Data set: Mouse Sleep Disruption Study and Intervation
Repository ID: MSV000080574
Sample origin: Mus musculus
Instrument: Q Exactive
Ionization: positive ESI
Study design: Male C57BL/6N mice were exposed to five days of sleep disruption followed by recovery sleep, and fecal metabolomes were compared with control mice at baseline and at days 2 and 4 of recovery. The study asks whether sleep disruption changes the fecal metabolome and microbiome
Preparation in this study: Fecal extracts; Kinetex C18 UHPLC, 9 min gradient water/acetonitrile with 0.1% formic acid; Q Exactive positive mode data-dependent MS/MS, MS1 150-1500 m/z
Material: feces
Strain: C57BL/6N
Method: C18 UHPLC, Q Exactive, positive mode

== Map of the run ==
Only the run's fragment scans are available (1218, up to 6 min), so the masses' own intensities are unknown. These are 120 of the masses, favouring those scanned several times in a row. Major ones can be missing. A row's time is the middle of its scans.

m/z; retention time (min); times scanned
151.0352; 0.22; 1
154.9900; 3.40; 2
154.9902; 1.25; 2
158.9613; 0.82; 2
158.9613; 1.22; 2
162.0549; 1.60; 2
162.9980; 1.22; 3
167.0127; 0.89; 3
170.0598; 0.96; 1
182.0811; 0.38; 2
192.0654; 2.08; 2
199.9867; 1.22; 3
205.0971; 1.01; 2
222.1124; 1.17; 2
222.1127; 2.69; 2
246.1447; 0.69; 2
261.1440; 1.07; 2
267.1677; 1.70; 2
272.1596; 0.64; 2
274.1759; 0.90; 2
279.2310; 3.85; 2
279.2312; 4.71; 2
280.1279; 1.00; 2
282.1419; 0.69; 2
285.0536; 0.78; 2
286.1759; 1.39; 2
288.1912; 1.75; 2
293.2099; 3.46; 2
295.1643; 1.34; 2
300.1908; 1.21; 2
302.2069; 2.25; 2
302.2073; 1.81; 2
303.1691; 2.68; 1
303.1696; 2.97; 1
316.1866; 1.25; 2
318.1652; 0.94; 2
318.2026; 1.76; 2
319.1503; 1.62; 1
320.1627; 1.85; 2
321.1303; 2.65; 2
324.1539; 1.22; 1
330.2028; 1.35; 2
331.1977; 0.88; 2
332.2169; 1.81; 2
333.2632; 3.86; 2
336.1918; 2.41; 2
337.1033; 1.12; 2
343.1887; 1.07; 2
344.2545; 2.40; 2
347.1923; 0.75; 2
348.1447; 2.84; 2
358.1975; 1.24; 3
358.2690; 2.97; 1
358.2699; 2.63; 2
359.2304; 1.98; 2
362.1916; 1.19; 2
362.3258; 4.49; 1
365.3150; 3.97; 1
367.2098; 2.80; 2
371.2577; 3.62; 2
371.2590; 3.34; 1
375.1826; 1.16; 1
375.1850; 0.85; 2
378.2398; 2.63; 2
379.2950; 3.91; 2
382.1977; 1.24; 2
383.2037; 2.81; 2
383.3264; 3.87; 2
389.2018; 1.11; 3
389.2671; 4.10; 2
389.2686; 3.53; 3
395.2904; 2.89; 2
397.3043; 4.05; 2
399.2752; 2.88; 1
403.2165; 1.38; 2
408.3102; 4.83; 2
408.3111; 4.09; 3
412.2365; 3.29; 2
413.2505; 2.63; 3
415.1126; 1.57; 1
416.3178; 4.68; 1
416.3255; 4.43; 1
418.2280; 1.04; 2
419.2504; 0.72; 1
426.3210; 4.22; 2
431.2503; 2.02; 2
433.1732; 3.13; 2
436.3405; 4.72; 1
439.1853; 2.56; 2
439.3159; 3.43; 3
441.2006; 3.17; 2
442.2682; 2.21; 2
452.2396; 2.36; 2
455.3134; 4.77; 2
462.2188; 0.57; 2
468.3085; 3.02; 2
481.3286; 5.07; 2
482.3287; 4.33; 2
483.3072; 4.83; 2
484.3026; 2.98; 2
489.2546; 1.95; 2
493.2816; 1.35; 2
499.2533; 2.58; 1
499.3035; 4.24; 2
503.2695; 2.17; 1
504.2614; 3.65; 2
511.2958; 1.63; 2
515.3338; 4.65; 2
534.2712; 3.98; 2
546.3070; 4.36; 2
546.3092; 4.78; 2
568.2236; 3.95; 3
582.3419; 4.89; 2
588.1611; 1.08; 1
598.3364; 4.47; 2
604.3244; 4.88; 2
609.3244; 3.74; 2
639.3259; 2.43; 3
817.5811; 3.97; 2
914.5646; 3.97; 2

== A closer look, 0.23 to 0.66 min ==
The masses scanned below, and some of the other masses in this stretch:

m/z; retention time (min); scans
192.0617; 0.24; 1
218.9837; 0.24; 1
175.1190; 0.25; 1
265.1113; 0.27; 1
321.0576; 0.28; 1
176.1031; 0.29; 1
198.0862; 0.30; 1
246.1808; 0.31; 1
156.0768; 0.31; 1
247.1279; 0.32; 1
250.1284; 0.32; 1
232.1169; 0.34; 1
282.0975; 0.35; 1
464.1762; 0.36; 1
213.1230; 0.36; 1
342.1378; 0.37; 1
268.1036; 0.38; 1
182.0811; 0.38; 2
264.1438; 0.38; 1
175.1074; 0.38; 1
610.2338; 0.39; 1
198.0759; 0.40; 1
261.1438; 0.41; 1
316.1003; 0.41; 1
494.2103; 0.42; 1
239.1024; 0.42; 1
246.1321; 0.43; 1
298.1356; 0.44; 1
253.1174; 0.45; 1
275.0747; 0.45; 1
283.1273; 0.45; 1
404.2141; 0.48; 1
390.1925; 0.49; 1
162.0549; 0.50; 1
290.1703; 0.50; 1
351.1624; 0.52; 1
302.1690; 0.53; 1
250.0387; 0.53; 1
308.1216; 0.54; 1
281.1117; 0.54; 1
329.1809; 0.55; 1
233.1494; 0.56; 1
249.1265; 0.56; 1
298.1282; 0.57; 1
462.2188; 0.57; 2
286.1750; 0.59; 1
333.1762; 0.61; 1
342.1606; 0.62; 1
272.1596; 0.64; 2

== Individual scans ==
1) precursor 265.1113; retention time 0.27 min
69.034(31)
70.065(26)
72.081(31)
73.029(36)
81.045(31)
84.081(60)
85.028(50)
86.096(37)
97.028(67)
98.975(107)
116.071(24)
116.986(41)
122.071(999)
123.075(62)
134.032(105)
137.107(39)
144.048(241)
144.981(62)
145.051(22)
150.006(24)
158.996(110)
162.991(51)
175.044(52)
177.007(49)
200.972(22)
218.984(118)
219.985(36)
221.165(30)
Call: Composition C12H17N4OS+; not identified further. Estimated probability 1.00. Class: Diazines.
Peaks:
  84.081: C5H10N+
  122.071: C6H8N3+
  144.048: C6H10NOS+

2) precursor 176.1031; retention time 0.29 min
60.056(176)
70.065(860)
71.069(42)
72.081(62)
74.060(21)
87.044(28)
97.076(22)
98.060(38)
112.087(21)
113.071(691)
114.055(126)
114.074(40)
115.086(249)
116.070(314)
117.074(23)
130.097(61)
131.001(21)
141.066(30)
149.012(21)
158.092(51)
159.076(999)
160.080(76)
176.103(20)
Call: [M+H]+ of Citrulline (C6H13N3O3); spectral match. NC(=O)NCCCC(N)C(=O)O.
Peaks:
  70.065: C4H8N+
  97.076: C5H9N2+
  113.071: C5H9N2O+
  114.055: C5H8NO2+
  115.086: C5H11N2O+
  116.070: C5H10NO2+ (piece *CCCC(N)C(=O)O)
  130.097: C5H12N3O+
  141.066: C6H9N2O2+
  159.076: C6H11N2O3+
  176.103: precursor

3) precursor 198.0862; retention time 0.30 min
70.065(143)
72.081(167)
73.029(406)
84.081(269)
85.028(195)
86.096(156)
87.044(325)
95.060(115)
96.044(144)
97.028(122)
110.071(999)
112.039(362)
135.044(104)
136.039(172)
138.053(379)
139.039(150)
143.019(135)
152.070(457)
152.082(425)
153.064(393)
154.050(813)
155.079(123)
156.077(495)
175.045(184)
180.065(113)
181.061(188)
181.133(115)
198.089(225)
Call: Elutes with scan 2, and together they fit one molecule, C6H13N3O3, as [M+H]+ there and [M+Na]+ here. From this scan alone: Ion C8H12N3O3+, likely [M+H]+ of C8H11N3O3; structure open. Estimated probability 1.00. Class: Carboxylic acids and derivatives.
Peaks:
  70.065: C4H8N+
  72.081: C4H10N+
  73.029: C3H5O2+
  84.081: C5H10N+
  85.028: C4H5O2+
  86.096: C5H12N+
  87.044: C4H7O2+
  95.060: C5H7N2+
  96.044: C5H6NO+
  97.028: C5H5O2+
  110.071: C5H8N3+
  112.039: C5H6NO2+
  136.039: C7H6NO2+
  139.039: C7H7O3+
  152.082: C7H10N3O+
  154.050: C7H8NO3+
  156.077: C6H10N3O2+
  181.061: C8H9N2O3+
  198.089: precursor
Ranked candidates for C8H11N3O3 [M+H]+:
  N-Acetylhistidine, CC(=O)NC(Cc1cnc[nH]1)C(=O)O 23%
  not listed 77%

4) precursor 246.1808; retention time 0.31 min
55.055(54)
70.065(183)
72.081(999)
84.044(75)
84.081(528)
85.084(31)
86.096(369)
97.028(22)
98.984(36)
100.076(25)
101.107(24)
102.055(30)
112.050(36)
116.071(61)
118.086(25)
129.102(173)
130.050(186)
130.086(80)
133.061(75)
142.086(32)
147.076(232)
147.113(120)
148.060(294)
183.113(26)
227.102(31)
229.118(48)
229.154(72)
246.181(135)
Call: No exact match. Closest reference: Lysyl-Isoleucine, CCC(C)C(NC(=O)C(N)CCCCN)C(=O)O ([M+H]+ 260.1969), shifted by -14.0157 (-CH2). That gives C11H23N3O3 ([M+H]+). Reads as one CH2 fewer (demethylated form or lower homolog). The scaffold is a hypothesis.
Peaks:
  55.055: C4H7+
  70.065: C4H8N+
  72.081: C4H10N+
  84.044: C4H6NO+
  84.081: C5H10N+
  86.096: C5H12N+
  97.028: C5H5O2+
  100.076: C5H10NO+
  101.107: C5H13N2+
  102.055: C4H8NO2+
  116.071: C5H10NO2+
  118.086: C5H12NO2+
  129.102: C6H13N2O+
  130.050: C5H8NO3+
  130.086: C6H12NO2+
  133.061: C4H9N2O3+
  147.076: C5H11N2O3+
  147.113: C6H15N2O2+
  229.154: C11H21N2O3+
  246.181: precursor

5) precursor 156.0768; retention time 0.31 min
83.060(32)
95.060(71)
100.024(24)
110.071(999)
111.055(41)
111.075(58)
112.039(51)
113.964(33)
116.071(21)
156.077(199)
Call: [M+H]+ of C6H9N3O2; a weak lead is histidine, NC(Cc1c[nH]cn1)C(=O)O or something close to it. Estimated probability 0.69.
Peaks:
  95.060: C5H7N2+
  110.071: C5H8N3+
  111.055: C5H7N2O+
  112.039: C5H6NO2+
  156.077: precursor
Ranked candidates for C6H9N3O2 [M+H]+:
  histidine, NC(Cc1c[nH]cn1)C(=O)O 44%
  not listed 56%

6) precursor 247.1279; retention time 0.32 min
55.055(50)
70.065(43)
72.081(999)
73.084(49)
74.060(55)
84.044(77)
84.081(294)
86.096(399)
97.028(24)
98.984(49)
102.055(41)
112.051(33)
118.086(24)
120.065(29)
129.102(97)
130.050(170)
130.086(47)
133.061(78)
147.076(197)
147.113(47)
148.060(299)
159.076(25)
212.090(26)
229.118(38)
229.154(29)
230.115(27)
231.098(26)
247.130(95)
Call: Ion C10H19N2O5+, likely [M+H]+ of C10H18N2O5; structure open. Estimated probability 0.98. Class: Carboxylic acids and derivatives.
Peaks:
  55.055: C4H7+
  70.065: C4H8N+
  72.081: C4H10N+
  74.060: C3H8NO+
  84.044: C4H6NO+
  84.081: C5H10N+
  86.096: C5H12N+
  102.055: C4H8NO2+
  129.102: C6H13N2O+
  130.050: C5H8NO3+
  130.086: C6H12NO2+
  133.061: C4H9N2O3+
  147.076: C5H11N2O3+
  147.113: C6H15N2O2+
  148.060: C5H10NO4+
  247.130: precursor

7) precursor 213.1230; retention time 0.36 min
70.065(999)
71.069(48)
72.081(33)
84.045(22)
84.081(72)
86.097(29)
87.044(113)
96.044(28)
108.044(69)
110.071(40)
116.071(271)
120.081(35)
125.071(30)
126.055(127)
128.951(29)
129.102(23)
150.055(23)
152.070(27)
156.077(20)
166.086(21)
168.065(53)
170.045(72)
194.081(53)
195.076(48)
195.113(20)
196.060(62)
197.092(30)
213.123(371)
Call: Ion C10H17N2O3+, likely [M+H]+ of C10H16N2O3; structure open. Estimated probability 0.94. Class: Carboxylic acids and derivatives.
Peaks:
  70.065: C4H8N+
  84.081: C5H10N+
  87.044: C4H7O2+
  108.044: C6H6NO+
  116.071: C5H10NO2+
  126.055: C6H8NO2+
  168.065: C8H10NO3+
  213.123: precursor
Ranked candidates for C10H16N2O3 [M+H]+:
  Pro-Pro, O=C(O)C1CCCN1C(=O)C1CCCN1 50%
  2-cyclopropyl-2-(pyrrolidine-2-carbonylamino)acetic acid, O=C(NC(C(=O)O)C1CC1)C1CCCN1 3%
  not listed 47%

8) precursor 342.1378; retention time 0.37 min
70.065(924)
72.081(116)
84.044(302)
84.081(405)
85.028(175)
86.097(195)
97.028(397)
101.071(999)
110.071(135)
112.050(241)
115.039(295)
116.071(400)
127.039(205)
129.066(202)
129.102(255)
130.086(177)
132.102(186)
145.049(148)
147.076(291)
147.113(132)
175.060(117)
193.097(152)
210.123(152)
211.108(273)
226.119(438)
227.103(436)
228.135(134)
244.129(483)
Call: Composition C12H24NO10+; not identified further. A better scan would help confirm this. Estimated probability 0.95.
Peaks:
  85.028: C4H5O2+
  97.028: C5H5O2+
  115.039: C5H7O3+
  127.039: C6H7O3+
  145.049: C6H9O4+
  175.060: C7H11O5+

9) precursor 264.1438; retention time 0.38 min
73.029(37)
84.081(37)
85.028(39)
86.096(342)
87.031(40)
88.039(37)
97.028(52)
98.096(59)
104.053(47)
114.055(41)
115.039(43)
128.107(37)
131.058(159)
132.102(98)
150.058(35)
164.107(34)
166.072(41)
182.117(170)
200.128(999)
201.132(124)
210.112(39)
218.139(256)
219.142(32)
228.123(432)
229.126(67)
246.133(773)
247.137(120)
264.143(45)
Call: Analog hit: a known compound | CC(C)(C)C(N)C(=O)OCC(=O)C(O)C(O)C(O)CO | [M+H]+ | delta -30.0106 | -CH2O. So [M+H]+ of C11H21NO6. The formula is firmer than the structure.
Peaks:
  84.081: C5H10N+
  85.028: C4H5O2+
  86.096: C5H12N+
  97.028: C5H5O2+
  98.096: C6H12N+
  128.107: C7H14NO+
  132.102: C6H14NO2+
  164.107: C10H14NO+
  182.117: C10H16NO2+
  200.128: C10H18NO3+
  210.112: C11H16NO3+
  218.139: C10H20NO4+
  228.123: C11H18NO4+
  246.133: C11H20NO5+
  264.143: precursor

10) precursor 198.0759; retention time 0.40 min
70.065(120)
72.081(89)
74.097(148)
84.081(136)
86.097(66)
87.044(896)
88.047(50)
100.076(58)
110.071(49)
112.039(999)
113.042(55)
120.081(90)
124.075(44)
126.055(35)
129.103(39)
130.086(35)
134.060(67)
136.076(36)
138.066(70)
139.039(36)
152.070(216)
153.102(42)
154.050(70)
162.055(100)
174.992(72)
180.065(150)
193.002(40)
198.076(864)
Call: Ion C9H12NO4+, likely [M+H]+ of C9H11NO4; structure open. Estimated probability 0.81.
Peaks:
  70.065: C4H8N+
  84.081: C5H10N+
  87.044: C4H7O2+
  100.076: C5H10NO+
  112.039: C5H6NO2+
  120.081: C8H10N+
  124.075: C7H10NO+
  134.060: C8H8NO+
  152.070: C8H10NO2+
  154.050: C7H8NO3+
  162.055: C9H8NO2+
  180.065: C9H10NO3+
  198.076: precursor

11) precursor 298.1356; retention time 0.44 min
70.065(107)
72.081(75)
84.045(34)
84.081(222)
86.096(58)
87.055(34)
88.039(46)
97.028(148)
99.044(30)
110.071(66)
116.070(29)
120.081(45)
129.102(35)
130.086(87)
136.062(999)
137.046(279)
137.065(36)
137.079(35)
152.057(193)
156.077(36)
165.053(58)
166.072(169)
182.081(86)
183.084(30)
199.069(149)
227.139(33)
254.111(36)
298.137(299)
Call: Tentative composition C11H21N3NaO5+. This ion alone may not settle the call. Estimated probability 0.73.
Peaks:
  70.065: C4H8N+
  72.081: C4H10N+
  84.081: C5H10N+
  86.096: C5H12N+
  88.039: C3H6NO2+
  97.028: C5H5O2+
  110.071: C5H8N3+
  120.081: C8H10N+
  130.086: C6H12NO2+
  152.057: C7H8N2O2+•
  182.081: C9H12NO3+
  199.069: C6H12N2NaO4+
  298.137: precursor

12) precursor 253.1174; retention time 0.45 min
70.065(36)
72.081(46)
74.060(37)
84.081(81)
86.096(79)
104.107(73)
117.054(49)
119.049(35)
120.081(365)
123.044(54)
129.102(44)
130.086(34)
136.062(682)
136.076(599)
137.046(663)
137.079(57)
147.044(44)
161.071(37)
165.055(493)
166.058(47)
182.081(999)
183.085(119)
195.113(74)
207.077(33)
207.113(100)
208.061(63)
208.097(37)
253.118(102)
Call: Ion C12H17N2O4+, likely [M+H]+ of C12H16N2O4; structure open. Estimated probability 0.92.
Peaks:
  72.081: C4H10N+
  84.081: C5H10N+
  86.096: C5H12N+
  117.054: C5H9O3+
  120.081: C8H10N+
  123.044: C7H7O2+
  129.102: C6H13N2O+
  136.076: C8H10NO+
  147.044: C9H7O2+
  165.055: C9H9O3+
  182.081: C9H12NO3+
  195.113: C10H15N2O2+
  207.113: C11H15N2O2+
  208.061: C10H10NO4+
  253.118: precursor
Ranked candidates for C12H16N2O4 [M+H]+:
  CC(N)C(=O)NC(Cc1ccc(O)cc1)C(=O)O 40%
  CNCC(=O)NC(Cc1ccc(O)cc1)C(=O)O 4%
  H-Beta-Ala-Tyr-OH, NCCC(=O)NC(Cc1ccc(O)cc1)C(=O)O 3%
  not listed 53%

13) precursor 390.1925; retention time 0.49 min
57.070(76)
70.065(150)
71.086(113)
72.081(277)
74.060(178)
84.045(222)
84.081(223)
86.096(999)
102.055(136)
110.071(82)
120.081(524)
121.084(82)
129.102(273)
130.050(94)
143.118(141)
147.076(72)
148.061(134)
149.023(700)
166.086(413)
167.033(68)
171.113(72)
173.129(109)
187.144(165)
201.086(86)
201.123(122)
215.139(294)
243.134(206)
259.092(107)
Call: Fragments with one fitting formula: 147.076 C5H11N2O3+, 130.050 C5H8NO3+, 120.081 C8H10N+, 102.055 C4H8NO2+, 86.096 C5H12N+, 84.081 C5H10N+, 84.045 C4H6NO+, 74.060 C3H8NO+, 72.081 C4H10N+, 71.086 C5H11+, 70.065 C4H8N+, 57.070 C4H9+.

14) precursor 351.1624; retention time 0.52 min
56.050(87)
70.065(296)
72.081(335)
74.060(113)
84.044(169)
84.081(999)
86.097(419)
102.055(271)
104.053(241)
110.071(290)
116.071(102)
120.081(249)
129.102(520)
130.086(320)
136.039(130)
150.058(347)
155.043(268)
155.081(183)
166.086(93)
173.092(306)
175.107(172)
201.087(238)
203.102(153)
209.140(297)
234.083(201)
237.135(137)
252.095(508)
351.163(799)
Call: Ion C14H24N4NaO5+, likely [M+Na]+ of C14H24N4O5; structure open. This ion alone may not settle the call. Estimated probability 0.81.
Peaks:
  56.050: C3H6N+
  70.065: C4H8N+
  72.081: C4H10N+
  74.060: C3H8NO+
  84.044: C4H6NO+
  84.081: C5H10N+
  86.097: C5H12N+
  102.055: C4H8NO2+
  110.071: C5H8N3+
  116.071: C5H10NO2+
  120.081: C8H10N+
  129.102: C6H13N2O+
  130.086: C6H12NO2+
  136.039: C7H6NO2+
  155.043: C4H8N2NaO3+
  155.081: C7H11N2O2+
  166.086: C9H12NO2+
  173.092: C7H13N2O3+
  175.107: C7H15N2O3+
  201.087: C8H13N2O4+
  203.102: C8H15N2O4+
  209.140: C10H17N4O+
  234.083: C9H13N3NaO3+
  237.135: C11H17N4O2+
  252.095: C9H15N3NaO4+
  351.163: precursor

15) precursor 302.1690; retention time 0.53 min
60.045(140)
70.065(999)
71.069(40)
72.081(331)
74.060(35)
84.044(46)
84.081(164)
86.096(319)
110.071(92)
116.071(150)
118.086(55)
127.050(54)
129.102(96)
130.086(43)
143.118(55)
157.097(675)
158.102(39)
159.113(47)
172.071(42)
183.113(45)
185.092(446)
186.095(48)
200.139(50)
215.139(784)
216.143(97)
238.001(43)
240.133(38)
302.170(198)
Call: Ion C13H24N3O5+, likely [M+H]+ of C13H23N3O5; structure open. Estimated probability 0.96.
Peaks:
  60.045: C2H6NO+
  70.065: C4H8N+
  72.081: C4H10N+
  84.044: C4H6NO+
  84.081: C5H10N+
  86.096: C5H12N+
  110.071: C5H8N3+
  116.071: C5H10NO2+
  118.086: C5H12NO2+
  127.050: C5H7N2O2+
  129.102: C6H13N2O+
  130.086: C6H12NO2+
  143.118: C7H15N2O+
  157.097: C7H13N2O2+
  159.113: C7H15N2O2+
  172.071: C6H10N3O3+
  183.113: C9H15N2O2+
  185.092: C8H13N2O3+
  200.139: C9H18N3O2+
  215.139: C10H19N2O3+
  302.170: precursor
Ranked candidates for C13H23N3O5 [M+H]+:
  Ser-Pro-Val, CC(C)C(NC(=O)C1CCCN1C(=O)C(N)CO)C(=O)O 9%
  Pro-Ser-Val, CC(C)C(NC(=O)C(CO)NC(=O)C1CCCN1)C(=O)O 5%
  not listed 86%

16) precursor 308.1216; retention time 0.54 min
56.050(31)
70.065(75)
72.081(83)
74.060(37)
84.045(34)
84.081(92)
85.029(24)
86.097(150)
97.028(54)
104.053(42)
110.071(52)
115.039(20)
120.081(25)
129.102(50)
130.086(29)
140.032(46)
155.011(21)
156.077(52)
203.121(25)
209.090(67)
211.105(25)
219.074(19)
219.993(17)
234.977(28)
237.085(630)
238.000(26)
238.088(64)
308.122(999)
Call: Ion C12H19N3NaO5+, likely [M+Na]+ of C12H19N3O5; structure open. Estimated probability 0.97.
Peaks:
  56.050: C3H6N+
  70.065: C4H8N+
  72.081: C4H10N+
  74.060: C3H8NO+
  84.045: C4H6NO+
  84.081: C5H10N+
  86.097: C5H12N+
  97.028: C5H5O2+
  110.071: C5H8N3+
  129.102: C6H13N2O+
  130.086: C6H12NO2+
  140.032: C4H7NNaO3+
  156.077: C6H10N3O2+
  209.090: C8H14N2NaO3+
  237.085: C9H14N2NaO4+
  308.122: precursor

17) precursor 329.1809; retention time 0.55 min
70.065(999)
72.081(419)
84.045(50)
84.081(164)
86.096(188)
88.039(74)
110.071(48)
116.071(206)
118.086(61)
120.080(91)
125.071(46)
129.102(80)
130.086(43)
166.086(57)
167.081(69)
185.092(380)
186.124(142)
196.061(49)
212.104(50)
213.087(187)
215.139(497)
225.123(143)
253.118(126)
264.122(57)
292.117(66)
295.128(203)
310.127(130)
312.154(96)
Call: Appears at about the same time as scan 14, and the two masses fit one molecule, C14H24N4O5, as [M+Na]+ there and [M+H]+ here. The ion is then C14H25N4O5+.
Peaks:
  70.065: C4H8N+
  72.081: C4H10N+
  84.045: C4H6NO+
  84.081: C5H10N+
  86.096: C5H12N+
  88.039: C3H6NO2+
  110.071: C5H8N3+
  116.071: C5H10NO2+
  118.086: C5H12NO2+
  120.080: C8H10N+
  125.071: C6H9N2O+
  129.102: C6H13N2O+
  130.086: C6H12NO2+
  166.086: C9H12NO2+
  167.081: C8H11N2O2+
  185.092: C8H13N2O3+
  186.124: C8H16N3O2+
  196.061: C9H10NO4+
  212.104: C9H14N3O3+
  213.087: C9H13N2O4+
  215.139: C10H19N2O3+
  225.123: C11H17N2O3+
  253.118: C12H17N2O4+
  312.154: C14H22N3O5+
Ranked candidates for C14H24N4O5 [M+H]+:
  Asn-Pro-Val, CC(C)C(NC(=O)C1CCCN1C(=O)C(N)CC(N)=O)C(=O)O 14%
  not listed 86%

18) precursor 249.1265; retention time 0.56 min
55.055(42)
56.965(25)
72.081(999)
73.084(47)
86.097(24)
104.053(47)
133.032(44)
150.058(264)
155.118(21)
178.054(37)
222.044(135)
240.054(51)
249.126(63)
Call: C10H20N2O3S, [M+H]+, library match (level 2). SMILES O=C(O)C(CCSC)NC(=O)C(N)C(C)C.
Peaks:
  55.055: C4H7+
  72.081: C4H10N+ valine immonium
  86.097: C5H12N+
  104.053: C4H10NS+
  133.032: C5H9O2S+ (piece *C(CCSC)C(=O)O)
  150.058: C5H12NO2S+ (piece *NC(CCSC)C(=O)O)
  155.118: C8H15N2O+
  249.126: precursor

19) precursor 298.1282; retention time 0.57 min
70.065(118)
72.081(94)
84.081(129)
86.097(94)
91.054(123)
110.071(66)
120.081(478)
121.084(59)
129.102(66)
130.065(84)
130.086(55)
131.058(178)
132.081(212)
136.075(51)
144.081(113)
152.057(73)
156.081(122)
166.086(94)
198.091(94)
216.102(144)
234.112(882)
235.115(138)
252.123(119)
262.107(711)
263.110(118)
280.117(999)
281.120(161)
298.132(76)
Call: Ion C14H20NO6+, likely [M+H]+ of C14H19NO6; structure open. Estimated probability 0.96.
Peaks:
  70.065: C4H8N+
  72.081: C4H10N+
  84.081: C5H10N+
  86.097: C5H12N+
  91.054: C7H7+
  120.081: C8H10N+
  130.065: C9H8N+
  130.086: C6H12NO2+
  132.081: C9H10N+
  136.075: C8H10NO+
  144.081: C10H10N+
  156.081: C11H10N+
  166.086: C9H12NO2+
  198.091: C13H12NO+
  216.102: C13H14NO2+
  234.112: C13H16NO3+
  252.123: C13H18NO4+
  262.107: C14H16NO4+
  280.117: C14H18NO5+
  298.132: precursor
Ranked candidates for C14H19NO6 [M+H]+:
  O=C(O)C(Cc1ccccc1)NCC1(O)OCC(O)C1O 24%
  O=C(O)C(Cc1ccccc1)NCC(=O)C(O)C(O)CO 19%
  not listed 57%

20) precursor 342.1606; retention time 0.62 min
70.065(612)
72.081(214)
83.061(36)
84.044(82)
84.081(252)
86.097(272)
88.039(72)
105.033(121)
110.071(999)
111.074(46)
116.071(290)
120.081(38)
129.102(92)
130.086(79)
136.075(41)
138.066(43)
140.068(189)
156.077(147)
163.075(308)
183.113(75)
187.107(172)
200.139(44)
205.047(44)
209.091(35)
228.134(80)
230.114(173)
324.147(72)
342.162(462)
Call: Fragments with one fitting formula: 116.071 C5H10NO2+, 88.039 C3H6NO2+, 86.097 C5H12N+, 84.081 C5H10N+, 84.044 C4H6NO+, 72.081 C4H10N+, 70.065 C4H8N+.

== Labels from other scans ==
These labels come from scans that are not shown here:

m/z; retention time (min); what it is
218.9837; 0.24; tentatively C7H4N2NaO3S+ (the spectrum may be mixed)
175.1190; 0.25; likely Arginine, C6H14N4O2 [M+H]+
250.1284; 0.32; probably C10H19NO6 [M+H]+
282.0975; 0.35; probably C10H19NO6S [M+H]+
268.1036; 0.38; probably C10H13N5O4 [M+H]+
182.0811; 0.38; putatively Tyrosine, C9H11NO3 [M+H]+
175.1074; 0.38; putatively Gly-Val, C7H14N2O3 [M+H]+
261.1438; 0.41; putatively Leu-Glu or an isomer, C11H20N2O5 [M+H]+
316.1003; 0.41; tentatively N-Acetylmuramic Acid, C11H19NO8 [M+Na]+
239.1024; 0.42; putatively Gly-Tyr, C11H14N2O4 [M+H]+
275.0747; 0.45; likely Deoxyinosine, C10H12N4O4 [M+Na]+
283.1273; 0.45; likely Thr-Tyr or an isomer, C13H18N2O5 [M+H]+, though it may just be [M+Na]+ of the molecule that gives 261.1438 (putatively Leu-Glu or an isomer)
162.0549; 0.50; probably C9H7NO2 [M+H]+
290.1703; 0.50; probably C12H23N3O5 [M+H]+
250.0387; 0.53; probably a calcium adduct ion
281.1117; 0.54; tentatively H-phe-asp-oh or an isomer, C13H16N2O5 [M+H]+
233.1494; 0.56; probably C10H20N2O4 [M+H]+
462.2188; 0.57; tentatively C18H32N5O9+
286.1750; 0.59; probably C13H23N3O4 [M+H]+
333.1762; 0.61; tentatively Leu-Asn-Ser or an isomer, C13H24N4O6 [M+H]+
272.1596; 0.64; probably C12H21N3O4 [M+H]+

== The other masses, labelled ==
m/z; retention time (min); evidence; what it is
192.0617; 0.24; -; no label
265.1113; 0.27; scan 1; C12H17N4OS+
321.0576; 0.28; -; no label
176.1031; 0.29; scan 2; putatively Citrulline, C6H13N3O3 [M+H]+
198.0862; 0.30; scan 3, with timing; probably C8H11N3O3 [M+H]+, though it may just be [M+Na]+ of the molecule that gives 176.1031 (putatively Citrulline)
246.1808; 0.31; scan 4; probably C11H23N3O3 [M+H]+
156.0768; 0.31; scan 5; tentatively histidine or an isomer, C6H9N3O2 [M+H]+
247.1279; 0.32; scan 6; probably C10H18N2O5 [M+H]+
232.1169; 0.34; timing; probably [M+H-H2O]+ of the molecule that gives 250.1284 (C10H19NO6)
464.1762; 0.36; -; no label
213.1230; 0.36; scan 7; probably C10H16N2O3 [M+H]+
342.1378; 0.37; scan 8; probably C12H24NO10+
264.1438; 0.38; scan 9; probably C11H21NO6 [M+H]+
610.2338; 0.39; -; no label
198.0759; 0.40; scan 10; probably C9H11NO4 [M+H]+
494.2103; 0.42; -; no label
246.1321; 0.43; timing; probably [M+H-H2O]+ of the molecule that gives 264.1438 (C11H21NO6)
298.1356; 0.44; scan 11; tentatively C11H21N3NaO5+
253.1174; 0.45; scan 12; probably C12H16N2O4 [M+H]+
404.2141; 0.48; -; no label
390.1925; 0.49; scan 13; no label
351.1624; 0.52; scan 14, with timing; probably [M+Na]+ of the molecule that gives 329.1809 (C14H24N4O5)
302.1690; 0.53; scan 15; probably C13H23N3O5 [M+H]+
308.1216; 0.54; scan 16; probably C12H19N3O5 [M+Na]+
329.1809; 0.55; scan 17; probably C14H24N4O5 [M+H]+
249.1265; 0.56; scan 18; putatively CSCCC(NC(=O)C(N)C(C)C)C(=O)O, C10H20N2O3S [M+H]+
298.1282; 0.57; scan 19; probably C14H19NO6 [M+H]+
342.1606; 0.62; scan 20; no label

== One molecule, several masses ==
- At 0.32 min, 2 masses probably come from one molecule, C10H19NO6: 250.1284 [M+H]+ and 232.1169 [M+H-H2O]+.
- At 0.38 min, 2 masses probably come from one molecule, C11H21NO6: 264.1438 [M+H]+ and 246.1321 [M+H-H2O]+.
- At 0.55 min, 2 masses probably come from one molecule, C14H24N4O5: 329.1809 [M+H]+ and 351.1624 [M+Na]+.